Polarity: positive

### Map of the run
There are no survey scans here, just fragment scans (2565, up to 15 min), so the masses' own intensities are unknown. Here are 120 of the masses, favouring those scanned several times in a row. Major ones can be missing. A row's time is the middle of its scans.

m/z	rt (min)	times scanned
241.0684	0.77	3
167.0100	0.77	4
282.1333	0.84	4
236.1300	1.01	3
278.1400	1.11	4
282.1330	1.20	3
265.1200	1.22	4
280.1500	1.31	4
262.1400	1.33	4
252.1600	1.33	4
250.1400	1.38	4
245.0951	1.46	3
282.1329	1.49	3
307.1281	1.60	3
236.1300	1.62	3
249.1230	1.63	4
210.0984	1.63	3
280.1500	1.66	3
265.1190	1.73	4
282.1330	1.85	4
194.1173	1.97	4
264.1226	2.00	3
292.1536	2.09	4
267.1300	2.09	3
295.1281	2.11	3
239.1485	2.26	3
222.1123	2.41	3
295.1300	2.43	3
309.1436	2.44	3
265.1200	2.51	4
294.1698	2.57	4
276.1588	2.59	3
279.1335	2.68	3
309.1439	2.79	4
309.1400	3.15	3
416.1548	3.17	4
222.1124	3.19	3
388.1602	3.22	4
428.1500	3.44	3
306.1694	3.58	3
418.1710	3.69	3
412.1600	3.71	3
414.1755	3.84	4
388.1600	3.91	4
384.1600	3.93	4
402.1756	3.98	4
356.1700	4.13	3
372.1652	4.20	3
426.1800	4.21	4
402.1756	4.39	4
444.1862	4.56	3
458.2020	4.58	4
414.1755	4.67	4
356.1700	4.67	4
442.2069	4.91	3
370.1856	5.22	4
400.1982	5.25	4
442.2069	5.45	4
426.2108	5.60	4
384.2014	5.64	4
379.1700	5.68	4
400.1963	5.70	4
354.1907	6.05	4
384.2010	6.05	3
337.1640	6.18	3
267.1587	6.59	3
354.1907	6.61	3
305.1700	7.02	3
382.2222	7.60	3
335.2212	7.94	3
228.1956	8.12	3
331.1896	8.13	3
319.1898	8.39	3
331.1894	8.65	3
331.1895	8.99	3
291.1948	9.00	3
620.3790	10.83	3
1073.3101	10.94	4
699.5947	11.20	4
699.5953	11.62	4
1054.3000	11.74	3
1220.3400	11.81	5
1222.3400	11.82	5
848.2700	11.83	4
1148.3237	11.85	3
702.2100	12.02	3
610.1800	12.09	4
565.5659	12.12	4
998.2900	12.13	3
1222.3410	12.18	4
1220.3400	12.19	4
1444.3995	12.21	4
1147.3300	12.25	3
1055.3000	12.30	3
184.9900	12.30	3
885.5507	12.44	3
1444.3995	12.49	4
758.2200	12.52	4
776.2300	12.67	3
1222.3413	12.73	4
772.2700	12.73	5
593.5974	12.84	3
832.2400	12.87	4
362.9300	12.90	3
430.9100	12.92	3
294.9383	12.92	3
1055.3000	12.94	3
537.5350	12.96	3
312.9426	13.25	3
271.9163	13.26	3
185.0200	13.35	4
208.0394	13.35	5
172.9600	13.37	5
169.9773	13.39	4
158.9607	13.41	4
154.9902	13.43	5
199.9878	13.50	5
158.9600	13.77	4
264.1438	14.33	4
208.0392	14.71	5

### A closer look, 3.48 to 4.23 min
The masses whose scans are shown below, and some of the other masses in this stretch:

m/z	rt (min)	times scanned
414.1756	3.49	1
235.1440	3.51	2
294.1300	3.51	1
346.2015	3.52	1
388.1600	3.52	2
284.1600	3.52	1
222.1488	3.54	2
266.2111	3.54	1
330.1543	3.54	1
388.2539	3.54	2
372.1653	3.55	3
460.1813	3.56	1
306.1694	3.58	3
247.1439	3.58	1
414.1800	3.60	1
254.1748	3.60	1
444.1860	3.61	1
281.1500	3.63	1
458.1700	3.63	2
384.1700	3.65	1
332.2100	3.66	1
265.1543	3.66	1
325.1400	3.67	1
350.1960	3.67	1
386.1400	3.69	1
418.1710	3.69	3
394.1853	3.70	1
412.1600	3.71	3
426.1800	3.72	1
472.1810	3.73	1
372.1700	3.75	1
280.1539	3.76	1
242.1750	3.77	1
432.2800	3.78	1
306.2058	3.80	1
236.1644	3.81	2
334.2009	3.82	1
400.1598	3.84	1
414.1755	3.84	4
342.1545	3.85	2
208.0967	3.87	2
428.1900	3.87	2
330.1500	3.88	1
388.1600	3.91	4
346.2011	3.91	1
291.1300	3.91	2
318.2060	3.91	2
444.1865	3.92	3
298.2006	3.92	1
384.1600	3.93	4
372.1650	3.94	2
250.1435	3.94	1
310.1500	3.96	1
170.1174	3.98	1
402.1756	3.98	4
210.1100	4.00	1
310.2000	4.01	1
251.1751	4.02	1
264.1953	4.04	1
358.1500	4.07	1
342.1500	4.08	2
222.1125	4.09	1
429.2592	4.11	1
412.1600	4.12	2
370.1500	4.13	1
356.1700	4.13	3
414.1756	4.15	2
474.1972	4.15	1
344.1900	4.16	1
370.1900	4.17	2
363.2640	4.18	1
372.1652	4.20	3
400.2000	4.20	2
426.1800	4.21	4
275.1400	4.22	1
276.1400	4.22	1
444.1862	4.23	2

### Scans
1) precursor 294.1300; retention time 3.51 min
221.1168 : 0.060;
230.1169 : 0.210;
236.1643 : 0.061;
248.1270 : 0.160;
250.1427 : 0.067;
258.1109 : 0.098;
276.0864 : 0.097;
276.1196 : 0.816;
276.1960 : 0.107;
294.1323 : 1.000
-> Mass differences fit H2O to 276.1196.

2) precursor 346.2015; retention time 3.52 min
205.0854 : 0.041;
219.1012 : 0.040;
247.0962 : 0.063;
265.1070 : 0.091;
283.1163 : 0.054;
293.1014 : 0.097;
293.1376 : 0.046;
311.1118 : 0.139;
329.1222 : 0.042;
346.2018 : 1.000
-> No annotation.

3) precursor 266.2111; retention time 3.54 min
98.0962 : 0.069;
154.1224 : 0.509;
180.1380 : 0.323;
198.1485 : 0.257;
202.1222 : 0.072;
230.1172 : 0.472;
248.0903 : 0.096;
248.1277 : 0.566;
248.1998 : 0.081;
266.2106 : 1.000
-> Composition C16H28NO2+; not identified further.
Peak assignments:
  266.2106 = C16H28NO2+ (precursor)
  248.1998 = C16H26NO+ loss of H2O
  198.1485 = C11H20NO2+ loss of C5H8
  180.1380 = C11H18NO+ loss of C5H10O
  154.1224 = C9H16NO+
  98.0962 = C6H12N+

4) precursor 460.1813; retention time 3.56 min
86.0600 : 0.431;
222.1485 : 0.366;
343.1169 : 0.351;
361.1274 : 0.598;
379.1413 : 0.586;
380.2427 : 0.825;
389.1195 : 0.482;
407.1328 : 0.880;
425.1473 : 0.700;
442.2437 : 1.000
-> Composition C20H30NO11+; not identified further.

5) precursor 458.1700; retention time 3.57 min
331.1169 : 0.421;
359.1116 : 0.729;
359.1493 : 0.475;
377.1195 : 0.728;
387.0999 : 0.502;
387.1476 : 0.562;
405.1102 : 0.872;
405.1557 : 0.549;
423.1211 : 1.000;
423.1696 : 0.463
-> No annotation.

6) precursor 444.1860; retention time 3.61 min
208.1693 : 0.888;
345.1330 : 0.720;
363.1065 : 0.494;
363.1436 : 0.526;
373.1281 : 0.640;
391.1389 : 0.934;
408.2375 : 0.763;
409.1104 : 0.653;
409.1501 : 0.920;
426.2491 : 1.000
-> Composition C20H30NO10+; not identified further.
Peak assignments:
  409.1501 = C20H25O9+ loss of H2O + NH3
  391.1389 = C20H23O8+ loss of 2 H2O + NH3
  373.1281 = C20H21O7+
  363.1436 = C19H23O7+
  363.1065 = C18H19O8+
  345.1330 = C19H21O6+
  208.1693 = C13H22NO+

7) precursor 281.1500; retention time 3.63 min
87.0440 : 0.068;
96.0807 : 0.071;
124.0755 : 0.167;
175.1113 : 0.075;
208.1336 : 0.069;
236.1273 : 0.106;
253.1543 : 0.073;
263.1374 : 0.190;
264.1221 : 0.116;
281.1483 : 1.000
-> Composition C14H21N2O4+; not identified further.
Peak assignments:
  281.1483 = C14H21N2O4+ (precursor)
  264.1221 = C14H18NO4+ loss of NH3
  253.1543 = C13H21N2O3+ loss of CO
  236.1273 = C13H18NO3+ loss of CH3NO
  208.1336 = C12H18NO2+ loss of C2H3NO2
  175.1113 = C12H15O+
  124.0755 = C7H10NO+
  96.0807 = C6H10N+
  87.0440 = C4H7O2+

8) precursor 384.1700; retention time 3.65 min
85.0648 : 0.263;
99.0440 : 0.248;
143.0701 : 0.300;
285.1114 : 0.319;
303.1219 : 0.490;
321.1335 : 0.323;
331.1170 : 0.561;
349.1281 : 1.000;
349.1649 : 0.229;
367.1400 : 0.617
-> Likely metal adduct ion. This scan alone may not settle the call.

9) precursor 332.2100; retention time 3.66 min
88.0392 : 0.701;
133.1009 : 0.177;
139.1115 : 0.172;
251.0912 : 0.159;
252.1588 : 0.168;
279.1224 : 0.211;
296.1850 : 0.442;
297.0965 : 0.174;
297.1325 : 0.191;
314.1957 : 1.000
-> Probably not a sample metabolite as such: calcium adduct ion, CaC16H33N2ONa+.

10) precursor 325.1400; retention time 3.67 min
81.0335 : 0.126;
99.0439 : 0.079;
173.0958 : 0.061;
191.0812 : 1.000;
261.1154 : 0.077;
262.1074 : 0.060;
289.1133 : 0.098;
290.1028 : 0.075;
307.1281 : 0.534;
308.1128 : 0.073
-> [M+H]+ of C15H20N2O6; probably Quinoxalinedione + 2Methyl +, Cc1cc2[nH]c(=O)c(=O)n(CC(O)C(O)C(O)CO)c2cc1C or a near isomer.
Peak assignments:
  308.1128 = C15H18NO6+ loss of NH3
  307.1281 = C15H19N2O5+ loss of H2O
  290.1028 = C15H16NO5+ loss of H2O + NH3
  262.1074 = C14H16NO4+ loss of CH5NO2
  191.0812 = C10H11N2O2+
  173.0958 = C12H13O+
  99.0439 = C5H7O2+
  81.0335 = C5H5O+
Possible structures for C15H20N2O6 [M+H]+ (probability):
  27% Quinoxalinedione + 2Methyl +, Cc1cc2[nH]c(=O)c(=O)n(CC(O)C(O)C(O)CO)c2cc1C
  73% something else

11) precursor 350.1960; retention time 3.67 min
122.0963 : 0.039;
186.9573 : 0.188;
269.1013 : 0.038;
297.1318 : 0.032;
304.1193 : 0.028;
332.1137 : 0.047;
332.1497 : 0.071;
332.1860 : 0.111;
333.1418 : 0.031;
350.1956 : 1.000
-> Mass differences fit H2O to 332.1860. Small ions: 122.0963 C8H12N+.

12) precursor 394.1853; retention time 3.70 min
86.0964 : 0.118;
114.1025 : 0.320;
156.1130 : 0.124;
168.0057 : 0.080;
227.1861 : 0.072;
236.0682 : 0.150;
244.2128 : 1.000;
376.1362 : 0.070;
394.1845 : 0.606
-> Small ions: 156.1130 C7H14N3O+, 114.1025 C5H12N3+, 86.0964 C5H12N+.

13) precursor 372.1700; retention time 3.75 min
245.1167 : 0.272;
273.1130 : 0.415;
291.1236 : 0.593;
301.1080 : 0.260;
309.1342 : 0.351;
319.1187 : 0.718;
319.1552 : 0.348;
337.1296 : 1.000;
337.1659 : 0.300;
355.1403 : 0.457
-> Likely metal adduct ion.

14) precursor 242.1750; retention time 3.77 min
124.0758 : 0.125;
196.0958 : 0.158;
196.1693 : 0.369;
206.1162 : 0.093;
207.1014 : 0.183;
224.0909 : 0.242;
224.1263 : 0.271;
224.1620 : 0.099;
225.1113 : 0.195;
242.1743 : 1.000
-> Likely formula C13H23NO3 ([M+H]+, ion C13H24NO3+).

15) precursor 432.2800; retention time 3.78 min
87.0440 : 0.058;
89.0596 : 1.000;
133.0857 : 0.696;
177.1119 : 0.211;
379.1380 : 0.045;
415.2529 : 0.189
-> Likely Nonaethylene glycol, OCCOCCOCCOCCOCCOCCOCCOCCOCCO (C18H38O10, [M+NH4]+).
Peak assignments:
  415.2529 = C18H39O10+ loss of NH3
  177.1119 = C8H17O4+ (*CCOCCOCCOCCO)
  133.0857 = C6H13O3+ (*CCOCCOCCO)
  89.0596 = C4H9O2+ (*CCOCCO)
  87.0440 = C4H7O2+
Possible structures for C18H38O10 [M+NH4]+ (probability):
  87% Nonaethylene glycol, OCCOCCOCCOCCOCCOCCOCCOCCOCCO
  13% something else

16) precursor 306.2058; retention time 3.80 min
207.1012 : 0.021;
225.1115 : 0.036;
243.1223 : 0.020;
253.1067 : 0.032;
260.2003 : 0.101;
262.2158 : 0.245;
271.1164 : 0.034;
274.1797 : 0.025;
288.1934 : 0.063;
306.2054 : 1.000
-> Likely formula C18H27NO3 ([M+H]+, ion C18H28NO3+).
Peak assignments:
  306.2054 = C18H28NO3+ (precursor)
  274.1797 = C17H24NO2+ loss of CH4O
  262.2158 = C17H28NO+ loss of CO2
  260.2003 = C17H26NO+ loss of CH2O2
  207.1012 = C12H15O3+ loss of C6H13N

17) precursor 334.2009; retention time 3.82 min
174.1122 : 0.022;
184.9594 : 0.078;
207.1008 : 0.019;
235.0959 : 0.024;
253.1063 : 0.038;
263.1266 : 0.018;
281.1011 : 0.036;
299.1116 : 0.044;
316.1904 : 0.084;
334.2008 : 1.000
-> Likely formula C19H27NO4 ([M+H]+, ion C19H28NO4+).
Peak assignments:
  334.2008 = C19H28NO4+ (precursor)
  316.1904 = C19H26NO3+ loss of H2O
  263.1266 = C15H19O4+ loss of C4H9N
  235.0959 = C13H15O4+ loss of C6H13N
  207.1008 = C12H15O3+
  174.1122 = C8H16NO3+
Possible structures for C19H27NO4 [M+H]+ (probability):
  9% Drotebanol, COc1ccc2c(c1OC)C13CCN(C)C(C2)C1(O)CCC(O)C3
  4% C=C1CC(O)C2C(OC(=O)C2N2CCCCC2)C2C(C)C(=O)CC12
  87% something else

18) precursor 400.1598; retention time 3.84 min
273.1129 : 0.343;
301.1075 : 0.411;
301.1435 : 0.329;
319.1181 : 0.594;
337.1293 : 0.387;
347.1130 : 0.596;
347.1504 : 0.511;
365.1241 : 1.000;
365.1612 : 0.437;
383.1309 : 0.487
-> Likely formula C18H22O9 ([M+NH4]+, ion C18H26NO9+).

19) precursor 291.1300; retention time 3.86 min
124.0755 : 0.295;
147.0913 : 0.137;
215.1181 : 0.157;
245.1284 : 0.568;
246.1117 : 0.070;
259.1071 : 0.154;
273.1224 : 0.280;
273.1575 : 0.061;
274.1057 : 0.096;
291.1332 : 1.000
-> Small ions: 147.0913 C9H11N2+, 124.0755 C7H10NO+.

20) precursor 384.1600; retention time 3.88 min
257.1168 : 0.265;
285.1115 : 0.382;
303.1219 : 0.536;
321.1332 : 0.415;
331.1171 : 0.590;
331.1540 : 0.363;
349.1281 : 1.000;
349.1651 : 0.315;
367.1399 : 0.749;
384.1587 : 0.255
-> Probably not a sample metabolite as such: calcium adduct ion, CaC13H32N2O6S+.

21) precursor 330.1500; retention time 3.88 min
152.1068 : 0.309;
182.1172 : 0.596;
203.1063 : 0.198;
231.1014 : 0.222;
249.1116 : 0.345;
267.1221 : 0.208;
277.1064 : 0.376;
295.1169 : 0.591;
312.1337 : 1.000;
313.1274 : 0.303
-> Small ions: 152.1068 C9H14NO+.

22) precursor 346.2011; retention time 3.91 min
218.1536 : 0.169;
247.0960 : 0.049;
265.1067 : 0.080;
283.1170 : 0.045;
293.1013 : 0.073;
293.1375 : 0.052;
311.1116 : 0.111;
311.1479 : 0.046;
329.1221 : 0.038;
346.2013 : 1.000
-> Not annotated.

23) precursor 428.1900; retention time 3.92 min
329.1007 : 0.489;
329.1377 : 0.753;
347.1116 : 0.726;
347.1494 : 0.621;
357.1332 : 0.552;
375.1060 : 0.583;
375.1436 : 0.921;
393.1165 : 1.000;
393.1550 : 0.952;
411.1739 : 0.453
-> Likely formula C20H26O9 ([M+NH4]+, ion C20H30NO9+).
Peak assignments:
  393.1550 = C20H25O8+ loss of H2O + NH3
  375.1436 = C20H23O7+ loss of 2 H2O + NH3
  357.1332 = C20H21O6+
  347.1494 = C19H23O6+
  347.1116 = C18H19O7+
  329.1377 = C19H21O5+
  329.1007 = C18H17O6+

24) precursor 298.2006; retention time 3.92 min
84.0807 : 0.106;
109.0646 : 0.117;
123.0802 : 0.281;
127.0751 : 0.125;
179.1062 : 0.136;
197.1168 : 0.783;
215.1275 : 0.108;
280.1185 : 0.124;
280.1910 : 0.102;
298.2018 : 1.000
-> Best ion formula, uncertain: C16H28NO4+.
Peak assignments:
  298.2018 = C16H28NO4+ (precursor)
  280.1910 = C16H26NO3+ loss of H2O
  215.1275 = C11H19O4+ loss of C5H9N
  197.1168 = C11H17O3+
  179.1062 = C11H15O2+
  127.0751 = C7H11O2+
  123.0802 = C8H11O+
  109.0646 = C7H9O+
  84.0807 = C5H10N+

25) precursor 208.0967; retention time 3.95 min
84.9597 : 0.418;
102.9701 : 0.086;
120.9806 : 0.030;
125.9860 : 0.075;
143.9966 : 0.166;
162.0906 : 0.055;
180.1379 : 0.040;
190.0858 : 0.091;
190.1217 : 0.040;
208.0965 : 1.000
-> Best ion formula, uncertain: C11H14NO3+. This scan alone may not settle the call.

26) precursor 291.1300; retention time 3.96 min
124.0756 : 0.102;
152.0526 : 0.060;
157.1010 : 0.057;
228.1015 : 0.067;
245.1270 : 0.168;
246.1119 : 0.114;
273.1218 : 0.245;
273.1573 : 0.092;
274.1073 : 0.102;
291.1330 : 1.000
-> Small ions: 124.0756 C7H10NO+.

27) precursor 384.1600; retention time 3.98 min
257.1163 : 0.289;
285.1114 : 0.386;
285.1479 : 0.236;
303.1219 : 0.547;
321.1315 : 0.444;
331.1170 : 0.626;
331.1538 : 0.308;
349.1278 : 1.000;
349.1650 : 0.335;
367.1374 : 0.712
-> Probably not a sample metabolite as such: calcium adduct ion, CaC13H32N2O6S+.

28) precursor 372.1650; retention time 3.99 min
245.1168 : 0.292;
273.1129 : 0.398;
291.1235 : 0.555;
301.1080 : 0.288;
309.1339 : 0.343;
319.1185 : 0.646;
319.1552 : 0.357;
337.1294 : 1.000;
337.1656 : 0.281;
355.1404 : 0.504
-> Likely formula C17H22O8 ([M+NH4]+, ion C17H26NO8+).

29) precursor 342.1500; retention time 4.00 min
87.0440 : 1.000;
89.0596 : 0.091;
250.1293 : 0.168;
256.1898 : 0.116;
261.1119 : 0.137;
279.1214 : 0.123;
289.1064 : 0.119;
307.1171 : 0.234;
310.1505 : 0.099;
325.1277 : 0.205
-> Small ions: 89.0596 C4H9O2+, 87.0440 C4H7O2+.

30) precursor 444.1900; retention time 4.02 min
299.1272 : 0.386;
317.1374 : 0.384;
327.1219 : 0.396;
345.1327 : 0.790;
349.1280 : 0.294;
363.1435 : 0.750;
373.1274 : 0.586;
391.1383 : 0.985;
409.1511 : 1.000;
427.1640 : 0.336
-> Mass differences fit NH3 to 427.1640.

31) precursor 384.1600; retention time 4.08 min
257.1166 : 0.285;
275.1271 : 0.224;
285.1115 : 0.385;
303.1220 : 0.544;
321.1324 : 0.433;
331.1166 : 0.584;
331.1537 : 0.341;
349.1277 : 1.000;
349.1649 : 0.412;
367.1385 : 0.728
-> Probably not a sample metabolite as such: calcium adduct ion, CaC13H32N2O6S+.

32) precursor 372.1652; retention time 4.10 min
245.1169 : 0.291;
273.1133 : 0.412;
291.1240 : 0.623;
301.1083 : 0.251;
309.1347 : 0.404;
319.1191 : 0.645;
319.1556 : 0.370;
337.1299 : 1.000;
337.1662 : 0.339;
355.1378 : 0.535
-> Composition C17H26NO8+; not identified further. This scan alone may not settle the call.

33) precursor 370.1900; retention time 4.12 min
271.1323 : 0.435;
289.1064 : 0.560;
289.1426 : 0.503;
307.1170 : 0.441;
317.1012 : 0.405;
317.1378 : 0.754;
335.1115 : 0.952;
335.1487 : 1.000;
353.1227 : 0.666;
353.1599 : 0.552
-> Probably not a sample metabolite as such: calcium adduct ion, CaC17H32NO5+.

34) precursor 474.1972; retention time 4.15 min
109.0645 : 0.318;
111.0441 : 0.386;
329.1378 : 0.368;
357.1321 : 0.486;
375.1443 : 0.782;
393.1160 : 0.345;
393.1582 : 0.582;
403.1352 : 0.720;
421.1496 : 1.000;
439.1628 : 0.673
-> Likely formula C21H28O11 ([M+NH4]+, ion C21H32NO11+).
Peak assignments:
  421.1496 = C21H25O9+ loss of 2 H2O + NH3
  375.1443 = C20H23O7+
  357.1321 = C20H21O6+
  329.1378 = C19H21O5+
  111.0441 = C6H7O2+
  109.0645 = C7H9O+

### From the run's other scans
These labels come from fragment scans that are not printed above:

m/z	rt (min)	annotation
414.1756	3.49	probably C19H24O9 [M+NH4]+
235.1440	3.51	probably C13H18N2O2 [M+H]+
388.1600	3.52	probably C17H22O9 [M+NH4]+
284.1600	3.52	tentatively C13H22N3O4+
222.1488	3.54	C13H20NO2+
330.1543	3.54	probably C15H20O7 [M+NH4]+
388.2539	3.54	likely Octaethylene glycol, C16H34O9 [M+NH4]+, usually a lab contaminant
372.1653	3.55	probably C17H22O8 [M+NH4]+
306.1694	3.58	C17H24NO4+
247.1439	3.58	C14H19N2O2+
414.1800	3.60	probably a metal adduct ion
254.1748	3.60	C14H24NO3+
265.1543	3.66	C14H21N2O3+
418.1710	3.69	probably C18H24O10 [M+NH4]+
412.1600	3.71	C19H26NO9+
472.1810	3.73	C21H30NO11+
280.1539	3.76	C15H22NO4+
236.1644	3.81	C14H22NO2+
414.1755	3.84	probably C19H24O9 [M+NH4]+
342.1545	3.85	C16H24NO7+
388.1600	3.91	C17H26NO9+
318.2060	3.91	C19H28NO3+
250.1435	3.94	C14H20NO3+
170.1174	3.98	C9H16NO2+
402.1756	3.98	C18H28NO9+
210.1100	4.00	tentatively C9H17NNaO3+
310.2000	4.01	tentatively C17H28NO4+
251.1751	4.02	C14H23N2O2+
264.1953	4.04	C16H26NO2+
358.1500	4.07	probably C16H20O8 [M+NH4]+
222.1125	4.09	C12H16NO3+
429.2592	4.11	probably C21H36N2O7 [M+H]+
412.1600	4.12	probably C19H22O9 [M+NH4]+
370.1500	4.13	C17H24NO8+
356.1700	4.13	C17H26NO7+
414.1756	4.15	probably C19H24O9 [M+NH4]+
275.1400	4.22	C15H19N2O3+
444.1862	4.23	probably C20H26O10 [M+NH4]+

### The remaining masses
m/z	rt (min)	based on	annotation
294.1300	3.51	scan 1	not assigned
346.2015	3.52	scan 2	not assigned
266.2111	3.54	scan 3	C16H28NO2+
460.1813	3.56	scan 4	probably C20H30NO11+
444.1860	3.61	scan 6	C20H30NO10+
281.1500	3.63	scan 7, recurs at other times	C14H21N2O4+ (perhaps background, or a peak's tail)
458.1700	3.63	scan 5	not assigned
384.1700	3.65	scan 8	probably a metal adduct ion
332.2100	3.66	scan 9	probably a calcium adduct ion
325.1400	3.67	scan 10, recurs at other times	likely Quinoxalinedione + 2Methyl + or an isomer, C15H20N2O6 [M+H]+ (perhaps background, or a peak's tail)
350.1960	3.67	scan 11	not assigned
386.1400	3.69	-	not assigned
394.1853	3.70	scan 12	not assigned
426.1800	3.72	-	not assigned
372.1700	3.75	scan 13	probably a metal adduct ion
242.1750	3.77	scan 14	probably C13H23NO3 [M+H]+
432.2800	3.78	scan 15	likely Nonaethylene glycol, C18H38O10 [M+NH4]+, usually a lab contaminant
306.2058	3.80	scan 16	probably C18H27NO3 [M+H]+
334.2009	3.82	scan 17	probably C19H27NO4 [M+H]+
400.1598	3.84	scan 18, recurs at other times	probably C18H22O9 [M+NH4]+ (perhaps background, or a peak's tail)
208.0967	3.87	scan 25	tentatively C11H14NO3+
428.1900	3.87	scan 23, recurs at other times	probably C20H26O9 [M+NH4]+ (perhaps background, or a peak's tail)
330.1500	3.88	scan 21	not assigned
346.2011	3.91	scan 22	not assigned
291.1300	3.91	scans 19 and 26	not assigned
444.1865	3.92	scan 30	not assigned
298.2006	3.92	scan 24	tentatively C16H28NO4+
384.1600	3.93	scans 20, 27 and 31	probably a calcium adduct ion
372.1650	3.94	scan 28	probably C17H22O8 [M+NH4]+
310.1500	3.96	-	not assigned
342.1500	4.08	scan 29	not assigned
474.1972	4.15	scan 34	probably C21H28O11 [M+NH4]+
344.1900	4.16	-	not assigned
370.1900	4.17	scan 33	probably a calcium adduct ion
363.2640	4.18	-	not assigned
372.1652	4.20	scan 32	probably C17H26NO8+
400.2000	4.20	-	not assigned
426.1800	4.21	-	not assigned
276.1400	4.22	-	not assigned